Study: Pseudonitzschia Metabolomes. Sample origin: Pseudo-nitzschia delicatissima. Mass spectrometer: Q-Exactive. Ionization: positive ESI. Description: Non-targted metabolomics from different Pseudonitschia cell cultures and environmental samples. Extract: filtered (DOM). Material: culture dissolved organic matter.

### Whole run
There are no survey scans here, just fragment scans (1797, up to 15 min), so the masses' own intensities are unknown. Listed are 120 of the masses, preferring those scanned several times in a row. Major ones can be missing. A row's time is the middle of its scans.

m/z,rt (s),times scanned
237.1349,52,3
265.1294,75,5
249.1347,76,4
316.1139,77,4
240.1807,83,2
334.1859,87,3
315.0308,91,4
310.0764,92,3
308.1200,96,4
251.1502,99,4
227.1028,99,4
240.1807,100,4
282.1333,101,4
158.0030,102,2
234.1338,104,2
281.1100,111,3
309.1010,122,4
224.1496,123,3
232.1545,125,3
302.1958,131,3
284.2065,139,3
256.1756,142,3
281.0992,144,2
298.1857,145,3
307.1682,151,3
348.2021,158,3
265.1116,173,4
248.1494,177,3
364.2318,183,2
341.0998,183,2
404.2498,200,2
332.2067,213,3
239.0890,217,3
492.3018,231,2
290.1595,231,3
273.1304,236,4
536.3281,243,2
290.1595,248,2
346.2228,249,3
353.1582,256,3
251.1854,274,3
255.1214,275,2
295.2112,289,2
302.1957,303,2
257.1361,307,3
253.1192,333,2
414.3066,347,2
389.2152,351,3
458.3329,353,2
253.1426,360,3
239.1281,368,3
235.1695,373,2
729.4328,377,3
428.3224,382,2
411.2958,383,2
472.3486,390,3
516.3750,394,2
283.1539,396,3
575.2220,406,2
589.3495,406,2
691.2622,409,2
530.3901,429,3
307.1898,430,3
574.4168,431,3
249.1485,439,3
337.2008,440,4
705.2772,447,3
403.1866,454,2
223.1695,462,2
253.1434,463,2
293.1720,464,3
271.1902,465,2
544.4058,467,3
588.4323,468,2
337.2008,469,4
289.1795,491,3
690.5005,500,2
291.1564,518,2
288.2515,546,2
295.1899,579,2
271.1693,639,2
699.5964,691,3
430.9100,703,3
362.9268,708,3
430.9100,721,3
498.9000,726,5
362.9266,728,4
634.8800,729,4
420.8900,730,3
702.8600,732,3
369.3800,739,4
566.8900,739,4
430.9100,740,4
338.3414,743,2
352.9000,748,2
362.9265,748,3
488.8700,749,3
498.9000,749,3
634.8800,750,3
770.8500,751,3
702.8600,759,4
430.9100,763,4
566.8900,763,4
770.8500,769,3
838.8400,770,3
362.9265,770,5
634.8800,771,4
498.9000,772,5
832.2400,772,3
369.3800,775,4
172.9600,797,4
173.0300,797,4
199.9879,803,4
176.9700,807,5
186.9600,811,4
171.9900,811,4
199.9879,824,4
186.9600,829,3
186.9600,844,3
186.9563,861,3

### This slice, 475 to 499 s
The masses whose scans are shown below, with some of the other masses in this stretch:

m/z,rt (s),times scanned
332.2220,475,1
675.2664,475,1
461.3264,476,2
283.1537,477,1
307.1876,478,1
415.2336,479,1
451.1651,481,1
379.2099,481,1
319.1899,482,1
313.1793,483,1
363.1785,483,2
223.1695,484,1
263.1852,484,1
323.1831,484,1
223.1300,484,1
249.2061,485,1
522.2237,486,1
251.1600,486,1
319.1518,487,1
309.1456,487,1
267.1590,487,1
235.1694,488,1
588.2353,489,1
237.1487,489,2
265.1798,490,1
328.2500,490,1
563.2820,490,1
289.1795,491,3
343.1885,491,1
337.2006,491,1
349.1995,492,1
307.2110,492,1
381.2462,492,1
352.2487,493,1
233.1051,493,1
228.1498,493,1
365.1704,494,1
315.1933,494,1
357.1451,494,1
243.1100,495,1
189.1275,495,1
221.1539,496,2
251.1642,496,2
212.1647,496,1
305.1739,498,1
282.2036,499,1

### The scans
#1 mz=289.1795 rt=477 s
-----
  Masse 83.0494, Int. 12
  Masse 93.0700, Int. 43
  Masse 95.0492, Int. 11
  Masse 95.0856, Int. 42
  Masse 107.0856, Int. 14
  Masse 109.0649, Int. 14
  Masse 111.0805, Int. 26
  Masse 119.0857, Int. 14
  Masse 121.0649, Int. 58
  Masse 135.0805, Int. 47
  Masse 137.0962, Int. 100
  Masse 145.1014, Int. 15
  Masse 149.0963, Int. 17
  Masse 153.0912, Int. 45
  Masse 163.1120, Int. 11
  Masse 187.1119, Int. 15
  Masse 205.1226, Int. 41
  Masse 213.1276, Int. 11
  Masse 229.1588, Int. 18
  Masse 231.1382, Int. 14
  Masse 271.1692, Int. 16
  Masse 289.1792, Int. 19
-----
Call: Ion formula C18H25O3+; adduct and structure open. Confidence 1.00.
Peak assignments: m/z 83.0494 C5H7O+; m/z 93.0700 C7H9+; m/z 95.0492 C6H7O+; m/z 95.0856 C7H11+; m/z 107.0856 C8H11+; m/z 109.0649 C7H9O+; m/z 111.0805 C7H11O+; m/z 119.0857 C9H11+; m/z 121.0649 C8H9O+; m/z 135.0805 C9H11O+; m/z 137.0962 C9H13O+; m/z 145.1014 C11H13+; m/z 149.0963 C10H13O+; m/z 153.0912 C9H13O2+; m/z 163.1120 C11H15O+; m/z 187.1119 C13H15O+; m/z 205.1226 C13H17O2+ (C5H8O lost); m/z 213.1276 C15H17O+ (C3H8O2 lost); m/z 229.1588 C16H21O+ (C2H4O2 lost); m/z 231.1382 C15H19O2+ (C3H6O lost); m/z 271.1692 C18H23O2+ (H2O lost); m/z 289.1792 C18H25O3+ precursor

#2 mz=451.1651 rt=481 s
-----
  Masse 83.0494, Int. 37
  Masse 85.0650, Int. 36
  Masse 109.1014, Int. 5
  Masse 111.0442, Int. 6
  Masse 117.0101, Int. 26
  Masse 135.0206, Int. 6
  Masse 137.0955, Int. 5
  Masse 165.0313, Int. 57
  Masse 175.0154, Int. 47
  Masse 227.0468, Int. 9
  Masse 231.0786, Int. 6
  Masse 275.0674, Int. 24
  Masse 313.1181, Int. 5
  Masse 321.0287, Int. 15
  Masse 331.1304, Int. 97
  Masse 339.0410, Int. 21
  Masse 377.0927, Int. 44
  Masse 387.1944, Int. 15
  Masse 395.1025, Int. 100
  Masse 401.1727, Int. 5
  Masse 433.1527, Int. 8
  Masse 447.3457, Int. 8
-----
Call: Best ion formula, uncertain: C19H33O8P2+. Confidence 0.61.
Peak assignments: m/z 83.0494 C5H7O+; m/z 85.0650 C5H9O+; m/z 109.1014 C8H13+; m/z 111.0442 C6H7O2+; m/z 135.0206 C4H8O3P+; m/z 137.0955 C9H13O+; m/z 165.0313 C5H10O4P+; m/z 175.0154 C6H8O4P+; m/z 227.0468 C10H12O4P+; m/z 231.0786 C10H16O4P+; m/z 321.0287 C11H15O7P2+; m/z 339.0410 C11H17O8P2+; m/z 377.0927 C15H23O7P2+ (C4H10O lost); m/z 395.1025 C15H25O8P2+ (C4H8 lost); m/z 433.1527 C19H31O7P2+ (H2O lost)

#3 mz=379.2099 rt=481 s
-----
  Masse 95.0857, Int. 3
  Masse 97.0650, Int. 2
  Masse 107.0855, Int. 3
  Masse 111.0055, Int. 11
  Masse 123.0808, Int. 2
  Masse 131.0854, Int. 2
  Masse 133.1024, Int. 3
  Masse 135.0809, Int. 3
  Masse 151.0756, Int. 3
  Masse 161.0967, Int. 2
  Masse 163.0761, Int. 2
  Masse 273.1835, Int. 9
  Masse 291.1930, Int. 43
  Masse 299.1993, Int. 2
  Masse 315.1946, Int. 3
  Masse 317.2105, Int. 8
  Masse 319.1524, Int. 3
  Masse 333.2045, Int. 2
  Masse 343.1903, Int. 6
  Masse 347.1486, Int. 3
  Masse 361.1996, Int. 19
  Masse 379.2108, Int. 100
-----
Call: Ion C19H32NaO6+, likely [M+Na]+ of C19H32O6; structure open. Confidence 0.94.
Peak assignments: m/z 95.0857 C7H11+; m/z 97.0650 C6H9O+; m/z 107.0855 C8H11+; m/z 111.0055 C3H4NaO3+; m/z 123.0808 C8H11O+; m/z 131.0854 C10H11+; m/z 135.0809 C9H11O+; m/z 151.0756 C9H11O2+; m/z 161.0967 C11H13O+; m/z 163.0761 C10H11O2+; m/z 273.1835 C16H26NaO2+; m/z 291.1930 C16H28NaO3+ (C3H4O3 lost); m/z 299.1993 C18H28NaO2+ (CH4O4 lost); m/z 315.1946 C18H28NaO3+ (CH2O2 + H2O lost); m/z 319.1524 C16H24NaO5+ (C3H8O lost); m/z 333.2045 C18H30NaO4+ (CH2O2 lost); m/z 361.1996 C19H30NaO5+ (H2O lost); m/z 379.2108 C19H32NaO6+ precursor

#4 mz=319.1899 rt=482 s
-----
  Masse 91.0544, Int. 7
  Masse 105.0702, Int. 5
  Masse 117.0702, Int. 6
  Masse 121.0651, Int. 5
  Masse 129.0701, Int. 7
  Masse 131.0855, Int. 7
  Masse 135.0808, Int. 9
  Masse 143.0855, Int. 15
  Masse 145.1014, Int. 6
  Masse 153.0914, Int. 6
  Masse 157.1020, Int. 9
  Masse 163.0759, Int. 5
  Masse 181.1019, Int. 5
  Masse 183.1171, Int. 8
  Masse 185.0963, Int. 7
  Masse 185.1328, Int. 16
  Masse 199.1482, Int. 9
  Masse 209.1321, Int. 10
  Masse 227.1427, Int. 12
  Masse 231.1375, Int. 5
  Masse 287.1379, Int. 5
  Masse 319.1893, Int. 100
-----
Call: Ion formula C19H27O4+; adduct and structure open. Confidence 1.00.
Peak assignments: m/z 91.0544 C7H7+; m/z 105.0702 C8H9+; m/z 117.0702 C9H9+; m/z 121.0651 C8H9O+; m/z 129.0701 C10H9+; m/z 131.0855 C10H11+; m/z 135.0808 C9H11O+; m/z 143.0855 C11H11+; m/z 145.1014 C11H13+; m/z 153.0914 C9H13O2+; m/z 157.1020 C12H13+; m/z 163.0759 C10H11O2+; m/z 183.1171 C14H15+; m/z 185.0963 C13H13O+; m/z 185.1328 C14H17+; m/z 199.1482 C15H19+; m/z 209.1321 C16H17+; m/z 227.1427 C16H19O+ (C3H8O3 lost); m/z 231.1375 C15H19O2+ (C4H8O2 lost); m/z 319.1893 C19H27O4+ precursor

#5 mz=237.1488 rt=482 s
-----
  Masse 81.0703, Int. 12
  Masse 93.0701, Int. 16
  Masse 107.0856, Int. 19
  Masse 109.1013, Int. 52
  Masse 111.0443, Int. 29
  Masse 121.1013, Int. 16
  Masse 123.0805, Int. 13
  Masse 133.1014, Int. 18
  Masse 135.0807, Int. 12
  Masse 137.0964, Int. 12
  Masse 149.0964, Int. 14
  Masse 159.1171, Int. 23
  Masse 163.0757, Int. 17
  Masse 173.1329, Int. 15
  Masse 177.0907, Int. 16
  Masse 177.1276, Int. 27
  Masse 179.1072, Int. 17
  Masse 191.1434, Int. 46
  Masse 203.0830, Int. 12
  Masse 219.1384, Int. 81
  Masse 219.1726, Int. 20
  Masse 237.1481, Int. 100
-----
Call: Ion formula C14H21O3+; adduct and structure open. Confidence 1.00.
Peak assignments: m/z 81.0703 C6H9+; m/z 93.0701 C7H9+; m/z 107.0856 C8H11+; m/z 109.1013 C8H13+; m/z 111.0443 C6H7O2+; m/z 121.1013 C9H13+; m/z 123.0805 C8H11O+; m/z 133.1014 C10H13+; m/z 135.0807 C9H11O+; m/z 137.0964 C9H13O+; m/z 149.0964 C10H13O+ (C4H8O2 lost); m/z 159.1171 C12H15+ (C2H6O3 lost); m/z 163.0757 C10H11O2+ (C4H10O lost); m/z 173.1329 C13H17+ (CH2O2 + H2O lost); m/z 177.0907 C11H13O2+ (C3H8O lost); m/z 177.1276 C12H17O+ (C2H4O2 lost); m/z 179.1072 C11H15O2+ (C3H6O lost); m/z 191.1434 C13H19O+ (CH2O2 lost); m/z 219.1384 C14H19O2+ (H2O lost); m/z 237.1481 C14H21O3+ precursor

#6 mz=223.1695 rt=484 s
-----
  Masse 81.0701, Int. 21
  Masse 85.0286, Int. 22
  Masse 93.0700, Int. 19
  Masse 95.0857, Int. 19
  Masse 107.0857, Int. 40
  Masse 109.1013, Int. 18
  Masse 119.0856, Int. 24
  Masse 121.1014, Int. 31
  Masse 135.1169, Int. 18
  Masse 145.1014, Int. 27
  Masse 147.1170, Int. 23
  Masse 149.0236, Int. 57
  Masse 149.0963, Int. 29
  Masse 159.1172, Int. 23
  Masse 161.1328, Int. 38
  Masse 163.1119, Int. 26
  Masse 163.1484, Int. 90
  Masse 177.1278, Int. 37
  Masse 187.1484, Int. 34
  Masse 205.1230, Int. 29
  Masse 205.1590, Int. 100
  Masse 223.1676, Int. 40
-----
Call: Ion formula C14H23O2+; adduct and structure open. Confidence 1.00.
Peak assignments: m/z 81.0701 C6H9+; m/z 85.0286 C4H5O2+; m/z 93.0700 C7H9+; m/z 95.0857 C7H11+; m/z 107.0857 C8H11+; m/z 109.1013 C8H13+; m/z 119.0856 C9H11+; m/z 121.1014 C9H13+; m/z 135.1169 C10H15+ (C4H8O2 lost); m/z 145.1014 C11H13+; m/z 147.1170 C11H15+ (C3H8O2 lost); m/z 149.0963 C10H13O+ (C4H10O lost); m/z 159.1172 C12H15+; m/z 161.1328 C12H17+ (C2H6O2 lost); m/z 163.1119 C11H15O+ (C3H8O lost); m/z 163.1484 C12H19+ (C2H4O2 lost); m/z 177.1278 C12H17O+ (C2H6O lost); m/z 187.1484 C14H19+ (2 H2O lost); m/z 205.1590 C14H21O+ (H2O lost); m/z 223.1676 C14H23O2+ precursor

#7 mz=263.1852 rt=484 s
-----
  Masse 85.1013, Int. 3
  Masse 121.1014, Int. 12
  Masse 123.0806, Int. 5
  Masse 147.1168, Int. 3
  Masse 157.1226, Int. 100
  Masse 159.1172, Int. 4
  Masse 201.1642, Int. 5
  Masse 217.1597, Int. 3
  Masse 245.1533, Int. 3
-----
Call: Tentatively 2-[2-(2-hydroxyethoxy)ethoxy]ethyl heptanoate, CCCCCCC(=O)OCCOCCOCCO (C13H26O5, [M+H]+). Confidence 0.67.
Peak assignments: m/z 121.1014 C9H13+; m/z 123.0806 C8H11O+; m/z 157.1226 C9H17O2+; m/z 159.1172 C12H15+
Candidates for C13H26O5 [M+H]+, with the chance of each: 2-[2-(2-hydroxyethoxy)ethoxy]ethyl heptanoate, CCCCCCC(=O)OCCOCCOCCO (0.67); something else (0.33)

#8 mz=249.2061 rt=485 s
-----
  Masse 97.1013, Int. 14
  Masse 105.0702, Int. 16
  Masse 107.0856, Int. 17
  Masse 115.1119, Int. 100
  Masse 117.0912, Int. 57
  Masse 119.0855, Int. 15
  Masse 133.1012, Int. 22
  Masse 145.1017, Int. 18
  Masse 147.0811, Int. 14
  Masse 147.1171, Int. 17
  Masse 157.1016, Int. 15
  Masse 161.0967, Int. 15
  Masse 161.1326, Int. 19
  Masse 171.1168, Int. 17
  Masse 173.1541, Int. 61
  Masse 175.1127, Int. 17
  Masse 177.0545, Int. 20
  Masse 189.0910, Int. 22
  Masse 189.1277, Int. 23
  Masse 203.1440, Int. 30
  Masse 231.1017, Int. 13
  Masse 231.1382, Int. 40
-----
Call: Ion C13H29O4+, likely [M+H]+ of C13H28O4; structure open. Confidence 0.97. Class: Organooxygen compounds.
Peak assignments: m/z 97.1013 C7H13+; m/z 105.0702 C8H9+; m/z 107.0856 C8H11+; m/z 115.1119 C7H15O+; m/z 117.0912 C6H13O2+; m/z 119.0855 C9H11+; m/z 133.1012 C10H13+; m/z 147.1171 C11H15+; m/z 161.1326 C12H17+; m/z 173.1541 C10H21O2+ (C3H8O2 lost)

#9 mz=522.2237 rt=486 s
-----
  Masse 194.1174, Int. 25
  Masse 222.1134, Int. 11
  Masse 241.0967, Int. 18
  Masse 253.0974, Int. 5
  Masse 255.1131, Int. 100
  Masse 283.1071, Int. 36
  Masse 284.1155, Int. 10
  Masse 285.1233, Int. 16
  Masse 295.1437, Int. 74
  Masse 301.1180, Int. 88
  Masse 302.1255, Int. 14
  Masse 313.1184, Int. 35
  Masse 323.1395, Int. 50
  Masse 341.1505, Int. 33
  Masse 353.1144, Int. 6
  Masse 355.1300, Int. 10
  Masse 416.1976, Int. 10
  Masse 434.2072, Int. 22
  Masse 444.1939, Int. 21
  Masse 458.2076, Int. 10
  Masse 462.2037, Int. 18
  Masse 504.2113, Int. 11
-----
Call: Ion C28H32N3O7+, likely [M+H]+ of C28H31N3O7; structure open. A better scan would help confirm this. Confidence 0.84.
Peak assignments: m/z 194.1174 C11H16NO2+; m/z 222.1134 C12H16NO3+; m/z 241.0967 C14H13N2O2+; m/z 253.0974 C15H13N2O2+; m/z 255.1131 C15H15N2O2+; m/z 283.1071 C16H15N2O3+; m/z 285.1233 C16H17N2O3+; m/z 295.1437 C18H19N2O2+; m/z 301.1180 C16H17N2O4+; m/z 302.1255 C16H18N2O4+•; m/z 313.1184 C17H17N2O4+; m/z 323.1395 C19H19N2O3+; m/z 341.1505 C19H21N2O4+; m/z 353.1144 C19H17N2O5+; m/z 355.1300 C19H19N2O5+; m/z 416.1976 C25H26N3O3+; m/z 434.2072 C25H28N3O4+ (C3H4O3 lost); m/z 458.2076 C27H28N3O4+ (CH2O2 + H2O lost); m/z 462.2037 C26H28N3O5+ (C2H4O2 lost)

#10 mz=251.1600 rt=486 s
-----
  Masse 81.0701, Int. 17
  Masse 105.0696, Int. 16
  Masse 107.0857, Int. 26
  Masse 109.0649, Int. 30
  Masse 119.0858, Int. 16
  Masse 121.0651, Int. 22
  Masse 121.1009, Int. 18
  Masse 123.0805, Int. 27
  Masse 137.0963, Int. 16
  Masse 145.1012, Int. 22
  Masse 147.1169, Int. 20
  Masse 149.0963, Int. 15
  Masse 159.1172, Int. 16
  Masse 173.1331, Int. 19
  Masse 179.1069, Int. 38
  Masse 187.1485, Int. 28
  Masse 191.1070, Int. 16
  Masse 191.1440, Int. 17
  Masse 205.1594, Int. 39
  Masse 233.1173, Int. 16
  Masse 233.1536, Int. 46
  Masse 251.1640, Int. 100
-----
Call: Fragments with one fitting formula: 173.1331 C13H17+, 81.0701 C6H9+.

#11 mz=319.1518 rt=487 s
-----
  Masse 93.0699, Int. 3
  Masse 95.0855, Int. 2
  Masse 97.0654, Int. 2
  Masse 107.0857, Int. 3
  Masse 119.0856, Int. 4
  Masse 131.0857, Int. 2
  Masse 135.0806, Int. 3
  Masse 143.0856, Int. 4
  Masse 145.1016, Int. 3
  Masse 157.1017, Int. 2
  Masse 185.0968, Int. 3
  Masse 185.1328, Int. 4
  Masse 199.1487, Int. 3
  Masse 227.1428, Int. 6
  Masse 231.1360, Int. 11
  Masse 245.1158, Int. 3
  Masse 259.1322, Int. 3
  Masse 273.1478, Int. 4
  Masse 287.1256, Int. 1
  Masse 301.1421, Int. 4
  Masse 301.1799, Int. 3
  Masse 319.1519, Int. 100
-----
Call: Ion C16H24NaO5+, likely [M+Na]+ of C16H24O5; structure open. Confidence 0.92.
Peak assignments: m/z 93.0699 C7H9+; m/z 95.0855 C7H11+; m/z 97.0654 C6H9O+; m/z 107.0857 C8H11+; m/z 119.0856 C9H11+; m/z 131.0857 C10H11+; m/z 135.0806 C9H11O+; m/z 143.0856 C11H11+; m/z 145.1016 C11H13+; m/z 157.1017 C12H13+; m/z 185.0968 C13H13O+; m/z 185.1328 C14H17+; m/z 199.1487 C15H19+; m/z 227.1428 C16H19O+; m/z 231.1360 C13H20NaO2+ (C3H4O3 lost); m/z 245.1158 C13H18NaO3+ (C3H6O2 lost); m/z 259.1322 C16H19O3+; m/z 287.1256 C15H20NaO4+ (CH4O lost); m/z 301.1421 C16H22NaO4+ (H2O lost); m/z 319.1519 C16H24NaO5+ precursor

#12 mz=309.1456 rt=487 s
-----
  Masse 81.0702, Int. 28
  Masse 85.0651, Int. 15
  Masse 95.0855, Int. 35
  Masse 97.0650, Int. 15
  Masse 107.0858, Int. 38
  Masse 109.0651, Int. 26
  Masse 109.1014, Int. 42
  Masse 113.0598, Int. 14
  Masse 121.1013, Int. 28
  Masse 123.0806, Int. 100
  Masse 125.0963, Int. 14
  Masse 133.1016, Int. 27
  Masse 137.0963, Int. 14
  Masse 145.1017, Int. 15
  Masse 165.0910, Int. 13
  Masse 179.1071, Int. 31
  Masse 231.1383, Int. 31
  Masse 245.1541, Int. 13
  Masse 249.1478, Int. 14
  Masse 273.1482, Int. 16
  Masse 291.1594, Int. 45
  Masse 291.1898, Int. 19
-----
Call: Fragments with one fitting formula: 145.1017 C11H13+, 137.0963 C9H13O+, 133.1016 C10H13+, 125.0963 C8H13O+, 123.0806 C8H11O+, 121.1013 C9H13+, 113.0598 C6H9O2+, 109.1014 C8H13+, 109.0651 C7H9O+, 107.0858 C8H11+, 97.0650 C6H9O+, 95.0855 C7H11+, 85.0651 C5H9O+, 81.0702 C6H9+.

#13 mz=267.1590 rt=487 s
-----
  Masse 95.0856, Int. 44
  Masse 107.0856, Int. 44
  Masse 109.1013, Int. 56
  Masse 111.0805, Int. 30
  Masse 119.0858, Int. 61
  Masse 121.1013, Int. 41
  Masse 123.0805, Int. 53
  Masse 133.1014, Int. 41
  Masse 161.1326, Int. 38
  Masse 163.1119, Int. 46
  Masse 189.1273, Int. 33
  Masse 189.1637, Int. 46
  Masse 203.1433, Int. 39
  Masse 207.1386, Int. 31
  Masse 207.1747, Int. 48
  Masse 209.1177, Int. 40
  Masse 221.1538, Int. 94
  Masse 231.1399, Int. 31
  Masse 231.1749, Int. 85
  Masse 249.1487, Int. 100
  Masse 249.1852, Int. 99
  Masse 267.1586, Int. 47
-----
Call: Ion formula C15H23O4+; adduct and structure open. Confidence 1.00.
Peak assignments: m/z 95.0856 C7H11+; m/z 107.0856 C8H11+; m/z 109.1013 C8H13+; m/z 111.0805 C7H11O+; m/z 119.0858 C9H11+; m/z 121.1013 C9H13+; m/z 123.0805 C8H11O+; m/z 133.1014 C10H13+; m/z 161.1326 C12H17+; m/z 163.1119 C11H15O+; m/z 189.1273 C13H17O+ (C2H6O3 lost); m/z 189.1637 C14H21+ (CH2O4 lost); m/z 203.1433 C14H19O+ (CH2O2 + H2O lost); m/z 207.1386 C13H19O2+ (C2H4O2 lost); m/z 209.1177 C12H17O3+ (C3H6O lost); m/z 221.1538 C14H21O2+ (CH2O2 lost); m/z 249.1487 C15H21O3+ (H2O lost); m/z 267.1586 C15H23O4+ precursor

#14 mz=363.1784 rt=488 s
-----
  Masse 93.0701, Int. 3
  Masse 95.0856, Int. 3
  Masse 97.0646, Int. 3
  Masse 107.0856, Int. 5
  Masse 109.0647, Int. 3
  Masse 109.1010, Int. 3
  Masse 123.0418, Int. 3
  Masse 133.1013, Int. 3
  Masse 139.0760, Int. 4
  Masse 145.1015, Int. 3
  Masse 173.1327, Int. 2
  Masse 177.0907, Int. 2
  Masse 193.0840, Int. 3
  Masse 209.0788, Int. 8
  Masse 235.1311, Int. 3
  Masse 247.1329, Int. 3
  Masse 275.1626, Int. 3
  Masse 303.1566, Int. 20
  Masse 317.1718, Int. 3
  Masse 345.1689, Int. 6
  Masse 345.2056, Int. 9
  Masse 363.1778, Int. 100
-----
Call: Ion C18H28NaO6+, likely [M+Na]+ of C18H28O6; structure open. Confidence 0.97.
Peak assignments: m/z 93.0701 C7H9+; m/z 95.0856 C7H11+; m/z 97.0646 C6H9O+; m/z 107.0856 C8H11+; m/z 109.0647 C7H9O+; m/z 109.1010 C8H13+; m/z 123.0418 C5H8NaO2+; m/z 133.1013 C10H13+; m/z 139.0760 C8H11O2+; m/z 145.1015 C11H13+; m/z 173.1327 C13H17+; m/z 177.0907 C11H13O2+; m/z 193.0840 C9H14NaO3+; m/z 209.0788 C9H14NaO4+; m/z 235.1311 C12H20NaO3+; m/z 247.1329 C15H19O3+; m/z 275.1626 C15H24NaO3+ (C3H4O3 lost); m/z 303.1566 C16H24NaO4+ (C2H4O2 lost); m/z 317.1718 C17H26NaO4+ (CH2O2 lost); m/z 345.1689 C18H26NaO5+ (H2O lost); m/z 363.1778 C18H28NaO6+ precursor

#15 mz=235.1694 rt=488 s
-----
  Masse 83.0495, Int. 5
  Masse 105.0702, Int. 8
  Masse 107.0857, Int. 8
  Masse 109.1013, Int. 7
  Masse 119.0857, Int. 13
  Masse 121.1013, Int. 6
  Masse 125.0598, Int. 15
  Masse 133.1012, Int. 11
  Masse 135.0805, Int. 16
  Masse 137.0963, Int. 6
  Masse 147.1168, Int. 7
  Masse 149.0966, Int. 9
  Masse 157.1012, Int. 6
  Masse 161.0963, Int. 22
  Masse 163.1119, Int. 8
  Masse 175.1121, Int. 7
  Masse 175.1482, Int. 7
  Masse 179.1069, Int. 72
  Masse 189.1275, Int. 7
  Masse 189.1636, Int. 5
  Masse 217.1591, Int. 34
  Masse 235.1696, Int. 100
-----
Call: Ion C15H23O2+, likely [M+H]+ of C15H22O2; structure open. Confidence 0.84.
Peak assignments: m/z 83.0495 C5H7O+; m/z 105.0702 C8H9+; m/z 107.0857 C8H11+; m/z 109.1013 C8H13+; m/z 119.0857 C9H11+; m/z 121.1013 C9H13+; m/z 125.0598 C7H9O2+; m/z 133.1012 C10H13+; m/z 135.0805 C9H11O+; m/z 137.0963 C9H13O+ (C6H10O lost); m/z 147.1168 C11H15+ (C4H8O2 lost); m/z 149.0966 C10H13O+ (C5H10O lost); m/z 157.1012 C12H13+; m/z 161.0963 C11H13O+ (C4H10O lost); m/z 163.1119 C11H15O+ (C4H8O lost); m/z 175.1121 C12H15O+ (C3H8O lost); m/z 175.1482 C13H19+ (C2H4O2 lost); m/z 179.1069 C11H15O2+ (C4H8 lost); m/z 189.1275 C13H17O+ (C2H6O lost); m/z 189.1636 C14H21+ (CH2O2 lost); m/z 217.1591 C15H21O+ (H2O lost); m/z 235.1696 C15H23O2+ precursor

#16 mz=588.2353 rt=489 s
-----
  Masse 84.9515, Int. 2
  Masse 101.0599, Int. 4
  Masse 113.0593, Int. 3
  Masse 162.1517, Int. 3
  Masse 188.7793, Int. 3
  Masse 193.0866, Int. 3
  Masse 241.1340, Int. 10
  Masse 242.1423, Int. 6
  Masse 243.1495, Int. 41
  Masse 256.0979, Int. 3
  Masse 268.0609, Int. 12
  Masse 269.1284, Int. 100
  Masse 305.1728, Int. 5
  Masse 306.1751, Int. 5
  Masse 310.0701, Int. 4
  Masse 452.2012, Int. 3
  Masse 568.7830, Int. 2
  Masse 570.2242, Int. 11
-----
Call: Neutral losses: H2O to 570.2242. Ranked ion formulas (unconfirmed): C32H34N3O8+, score 0.25.

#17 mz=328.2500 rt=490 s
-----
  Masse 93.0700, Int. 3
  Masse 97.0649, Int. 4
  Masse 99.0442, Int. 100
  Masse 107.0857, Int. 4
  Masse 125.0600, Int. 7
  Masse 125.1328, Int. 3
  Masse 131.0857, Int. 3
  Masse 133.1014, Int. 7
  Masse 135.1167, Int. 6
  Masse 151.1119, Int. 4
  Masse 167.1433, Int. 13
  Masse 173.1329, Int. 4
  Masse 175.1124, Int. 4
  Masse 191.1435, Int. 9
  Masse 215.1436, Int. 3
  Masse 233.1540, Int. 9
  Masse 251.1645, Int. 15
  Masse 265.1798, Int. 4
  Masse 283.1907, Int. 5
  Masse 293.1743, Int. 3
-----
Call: Fragments with one fitting formula: 167.1433 C11H19O+, 135.1167 C10H15+, 125.0600 C7H9O2+, 99.0442 C5H7O2+.

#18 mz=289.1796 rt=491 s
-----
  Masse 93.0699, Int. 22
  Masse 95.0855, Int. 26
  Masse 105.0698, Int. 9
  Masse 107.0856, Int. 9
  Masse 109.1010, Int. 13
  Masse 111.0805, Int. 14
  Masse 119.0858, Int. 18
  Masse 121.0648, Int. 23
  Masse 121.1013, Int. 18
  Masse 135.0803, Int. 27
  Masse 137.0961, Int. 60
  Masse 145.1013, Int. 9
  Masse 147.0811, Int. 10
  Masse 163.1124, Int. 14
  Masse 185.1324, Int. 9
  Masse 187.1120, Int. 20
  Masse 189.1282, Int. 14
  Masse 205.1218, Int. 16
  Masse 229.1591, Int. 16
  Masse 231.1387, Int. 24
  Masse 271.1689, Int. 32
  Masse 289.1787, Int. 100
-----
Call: Ion formula C18H25O3+; adduct and structure open. Confidence 1.00.
Peak assignments: m/z 93.0699 C7H9+; m/z 95.0855 C7H11+; m/z 105.0698 C8H9+; m/z 107.0856 C8H11+; m/z 109.1010 C8H13+; m/z 111.0805 C7H11O+; m/z 119.0858 C9H11+; m/z 121.0648 C8H9O+; m/z 121.1013 C9H13+; m/z 135.0803 C9H11O+; m/z 137.0961 C9H13O+; m/z 145.1013 C11H13+; m/z 147.0811 C10H11O+; m/z 163.1124 C11H15O+; m/z 185.1324 C14H17+; m/z 187.1120 C13H15O+; m/z 189.1282 C13H17O+; m/z 205.1218 C13H17O2+ (C5H8O lost); m/z 229.1591 C16H21O+ (C2H4O2 lost); m/z 231.1387 C15H19O2+ (C3H6O lost); m/z 271.1689 C18H23O2+ (H2O lost); m/z 289.1787 C18H25O3+ precursor

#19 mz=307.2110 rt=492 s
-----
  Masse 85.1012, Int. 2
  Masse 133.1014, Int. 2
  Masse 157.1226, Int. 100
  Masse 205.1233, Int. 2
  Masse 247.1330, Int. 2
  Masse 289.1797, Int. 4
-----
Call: Likely 2-[2-[2-(2-hydroxyethoxy)ethoxy]ethoxy]ethyl heptanoate, CCCCCCC(=O)OCCOCCOCCOCCO (C15H30O6, [M+H]+). Confidence 0.76.
Peak assignments: m/z 157.1226 C9H17O2+ (piece *CCOC(=O)CCCCCC)
Candidates for C15H30O6 [M+H]+, with the chance of each: 2-[2-[2-(2-hydroxyethoxy)ethoxy]ethoxy]ethyl heptanoate, CCCCCCC(=O)OCCOCCOCCOCCO (0.76); something else (0.24)

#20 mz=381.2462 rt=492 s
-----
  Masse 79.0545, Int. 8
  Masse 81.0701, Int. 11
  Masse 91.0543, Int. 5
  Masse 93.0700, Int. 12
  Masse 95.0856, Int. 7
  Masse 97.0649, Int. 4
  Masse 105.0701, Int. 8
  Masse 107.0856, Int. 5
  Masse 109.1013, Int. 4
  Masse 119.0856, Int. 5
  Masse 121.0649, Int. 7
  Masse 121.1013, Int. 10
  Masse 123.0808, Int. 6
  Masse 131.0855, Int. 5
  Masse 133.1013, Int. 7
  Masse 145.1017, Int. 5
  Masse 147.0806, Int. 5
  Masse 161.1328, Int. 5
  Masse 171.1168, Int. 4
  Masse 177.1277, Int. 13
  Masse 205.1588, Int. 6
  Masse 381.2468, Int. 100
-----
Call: Ranked ion formulas (unconfirmed): C22H37O3S+, score 0.54. If C22H37O3S+: peaks explained: 205.1588 C14H21O+, 177.1277 C12H17O+, 171.1168 C13H15+, 161.1328 C12H17+, 147.0806 C10H11O+, 145.1017 C11H13+, 133.1013 C10H13+, 131.0855 C10H11+, 123.0808 C8H11O+, 121.1013 C9H13+, 121.0649 C8H9O+, 119.0856 C9H11+, 109.1013 C8H13+, 107.0856 C8H11+, 105.0701 C8H9+, 97.0649 C6H9O+, 95.0856 C7H11+, 93.0700 C7H9+, 91.0543 C7H7+, 81.0701 C6H9+, 79.0545 C6H7+.

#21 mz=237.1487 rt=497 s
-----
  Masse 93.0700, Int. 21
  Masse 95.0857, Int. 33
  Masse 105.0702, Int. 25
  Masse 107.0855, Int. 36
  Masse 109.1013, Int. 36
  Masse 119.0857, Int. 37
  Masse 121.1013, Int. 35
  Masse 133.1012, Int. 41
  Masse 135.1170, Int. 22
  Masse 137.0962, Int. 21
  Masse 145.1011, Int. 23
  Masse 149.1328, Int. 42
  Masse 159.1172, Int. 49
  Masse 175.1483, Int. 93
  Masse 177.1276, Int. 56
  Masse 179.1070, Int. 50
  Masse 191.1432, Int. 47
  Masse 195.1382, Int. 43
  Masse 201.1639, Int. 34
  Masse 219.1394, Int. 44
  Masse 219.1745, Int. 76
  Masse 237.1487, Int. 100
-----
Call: Ion formula C14H21O3+; adduct and structure open. Confidence 1.00.
Peak assignments: m/z 93.0700 C7H9+; m/z 95.0857 C7H11+; m/z 105.0702 C8H9+; m/z 107.0855 C8H11+; m/z 109.1013 C8H13+; m/z 119.0857 C9H11+; m/z 121.1013 C9H13+; m/z 133.1012 C10H13+; m/z 135.1170 C10H15+; m/z 137.0962 C9H13O+; m/z 145.1011 C11H13+ (C3H8O3 lost); m/z 149.1328 C11H17+ (C3H4O3 lost); m/z 159.1172 C12H15+ (C2H6O3 lost); m/z 175.1483 C13H19+ (CH2O3 lost); m/z 177.1276 C12H17O+ (C2H4O2 lost); m/z 179.1070 C11H15O2+ (C3H6O lost); m/z 191.1432 C13H19O+ (CH2O2 lost); m/z 195.1382 C12H19O2+ (C2H2O lost); m/z 237.1487 C14H21O3+ precursor
Candidates for C14H20O3 [M+H]+, with the chance of each: CC(=O)C=C(C)C12OOC(C=C1C)CC2(C)C (0.37); CC(=O)C=C(C)C12OC1(C)C1OC1CC2(C)C (0.04); CC(=O)C=CC12OC1(C)C1(CCC2(C)C)CO1 (0.03); something else (0.56)

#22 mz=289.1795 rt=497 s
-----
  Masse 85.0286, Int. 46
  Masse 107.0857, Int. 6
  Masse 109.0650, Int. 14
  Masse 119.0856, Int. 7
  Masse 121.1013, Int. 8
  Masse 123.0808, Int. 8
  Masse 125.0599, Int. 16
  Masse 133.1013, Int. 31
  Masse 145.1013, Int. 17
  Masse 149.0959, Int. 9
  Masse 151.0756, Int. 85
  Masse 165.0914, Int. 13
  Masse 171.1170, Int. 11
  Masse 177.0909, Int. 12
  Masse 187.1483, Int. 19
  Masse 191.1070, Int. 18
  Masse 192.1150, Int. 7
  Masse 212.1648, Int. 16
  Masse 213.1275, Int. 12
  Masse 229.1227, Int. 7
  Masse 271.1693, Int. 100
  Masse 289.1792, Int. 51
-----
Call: Ion formula C18H25O3+; adduct and structure open. Confidence 1.00.
Peak assignments: m/z 85.0286 C4H5O2+; m/z 107.0857 C8H11+; m/z 109.0650 C7H9O+; m/z 119.0856 C9H11+; m/z 121.1013 C9H13+; m/z 123.0808 C8H11O+; m/z 125.0599 C7H9O2+; m/z 133.1013 C10H13+; m/z 145.1013 C11H13+; m/z 149.0959 C10H13O+; m/z 151.0756 C9H11O2+; m/z 165.0914 C10H13O2+; m/z 171.1170 C13H15+; m/z 177.0909 C11H13O2+; m/z 187.1483 C14H19+; m/z 191.1070 C12H15O2+ (C6H10O lost); m/z 213.1275 C15H17O+ (C3H8O2 lost); m/z 229.1227 C15H17O2+ (C3H8O lost); m/z 271.1693 C18H23O2+ (H2O lost); m/z 289.1792 C18H25O3+ precursor

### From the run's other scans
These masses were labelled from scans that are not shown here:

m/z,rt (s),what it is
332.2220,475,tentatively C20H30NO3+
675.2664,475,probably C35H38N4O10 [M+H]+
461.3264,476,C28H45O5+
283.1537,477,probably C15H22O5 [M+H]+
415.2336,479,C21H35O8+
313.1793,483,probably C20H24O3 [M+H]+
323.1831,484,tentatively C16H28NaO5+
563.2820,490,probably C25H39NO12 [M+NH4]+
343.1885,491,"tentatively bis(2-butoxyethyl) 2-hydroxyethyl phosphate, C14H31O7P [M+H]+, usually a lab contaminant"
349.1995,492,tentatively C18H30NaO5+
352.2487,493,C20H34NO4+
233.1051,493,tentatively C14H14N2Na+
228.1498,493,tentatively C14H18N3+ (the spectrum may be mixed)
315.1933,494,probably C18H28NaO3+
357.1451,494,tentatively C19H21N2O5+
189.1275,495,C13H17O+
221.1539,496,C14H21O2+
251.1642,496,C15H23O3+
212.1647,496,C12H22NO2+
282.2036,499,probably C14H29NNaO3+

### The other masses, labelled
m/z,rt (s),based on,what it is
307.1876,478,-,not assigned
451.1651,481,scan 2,tentatively C19H33O8P2+
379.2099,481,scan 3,probably C19H32O6 [M+Na]+
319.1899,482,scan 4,C19H27O4+
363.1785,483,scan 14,probably C18H28O6 [M+Na]+
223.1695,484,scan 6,C14H23O2+
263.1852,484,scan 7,"tentatively 2-[2-(2-hydroxyethoxy)ethoxy]ethyl heptanoate, C13H26O5 [M+H]+, usually a lab contaminant"
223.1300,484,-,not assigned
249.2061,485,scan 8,probably C13H28O4 [M+H]+
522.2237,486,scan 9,probably C28H31N3O7 [M+H]+
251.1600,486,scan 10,not assigned
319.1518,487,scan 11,probably C16H24O5 [M+Na]+
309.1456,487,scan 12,not assigned
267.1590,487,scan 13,C15H23O4+
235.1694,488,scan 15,probably C15H22O2 [M+H]+
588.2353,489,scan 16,not assigned
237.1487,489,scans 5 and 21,C14H21O3+
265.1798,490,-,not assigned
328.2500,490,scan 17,not assigned
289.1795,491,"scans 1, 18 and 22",C18H25O3+
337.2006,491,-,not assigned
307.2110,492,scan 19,"likely 2-[2-[2-(2-hydroxyethoxy)ethoxy]ethoxy]ethyl heptanoate, C15H30O6 [M+H]+, usually a lab contaminant"
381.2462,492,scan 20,not assigned
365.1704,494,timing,"probably [M+Na]+ of the molecule that gives 343.1885 (tentatively bis(2-butoxyethyl) 2-hydroxyethyl phosphate), usually a lab contaminant"
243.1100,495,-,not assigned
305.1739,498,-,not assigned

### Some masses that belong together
- At 491 s, 2 masses probably come from one molecule, tentatively bis(2-butoxyethyl) 2-hydroxyethyl phosphate (C14H31O7P), usually a lab contaminant: 343.1885 [M+H]+ and 365.1704 [M+Na]+.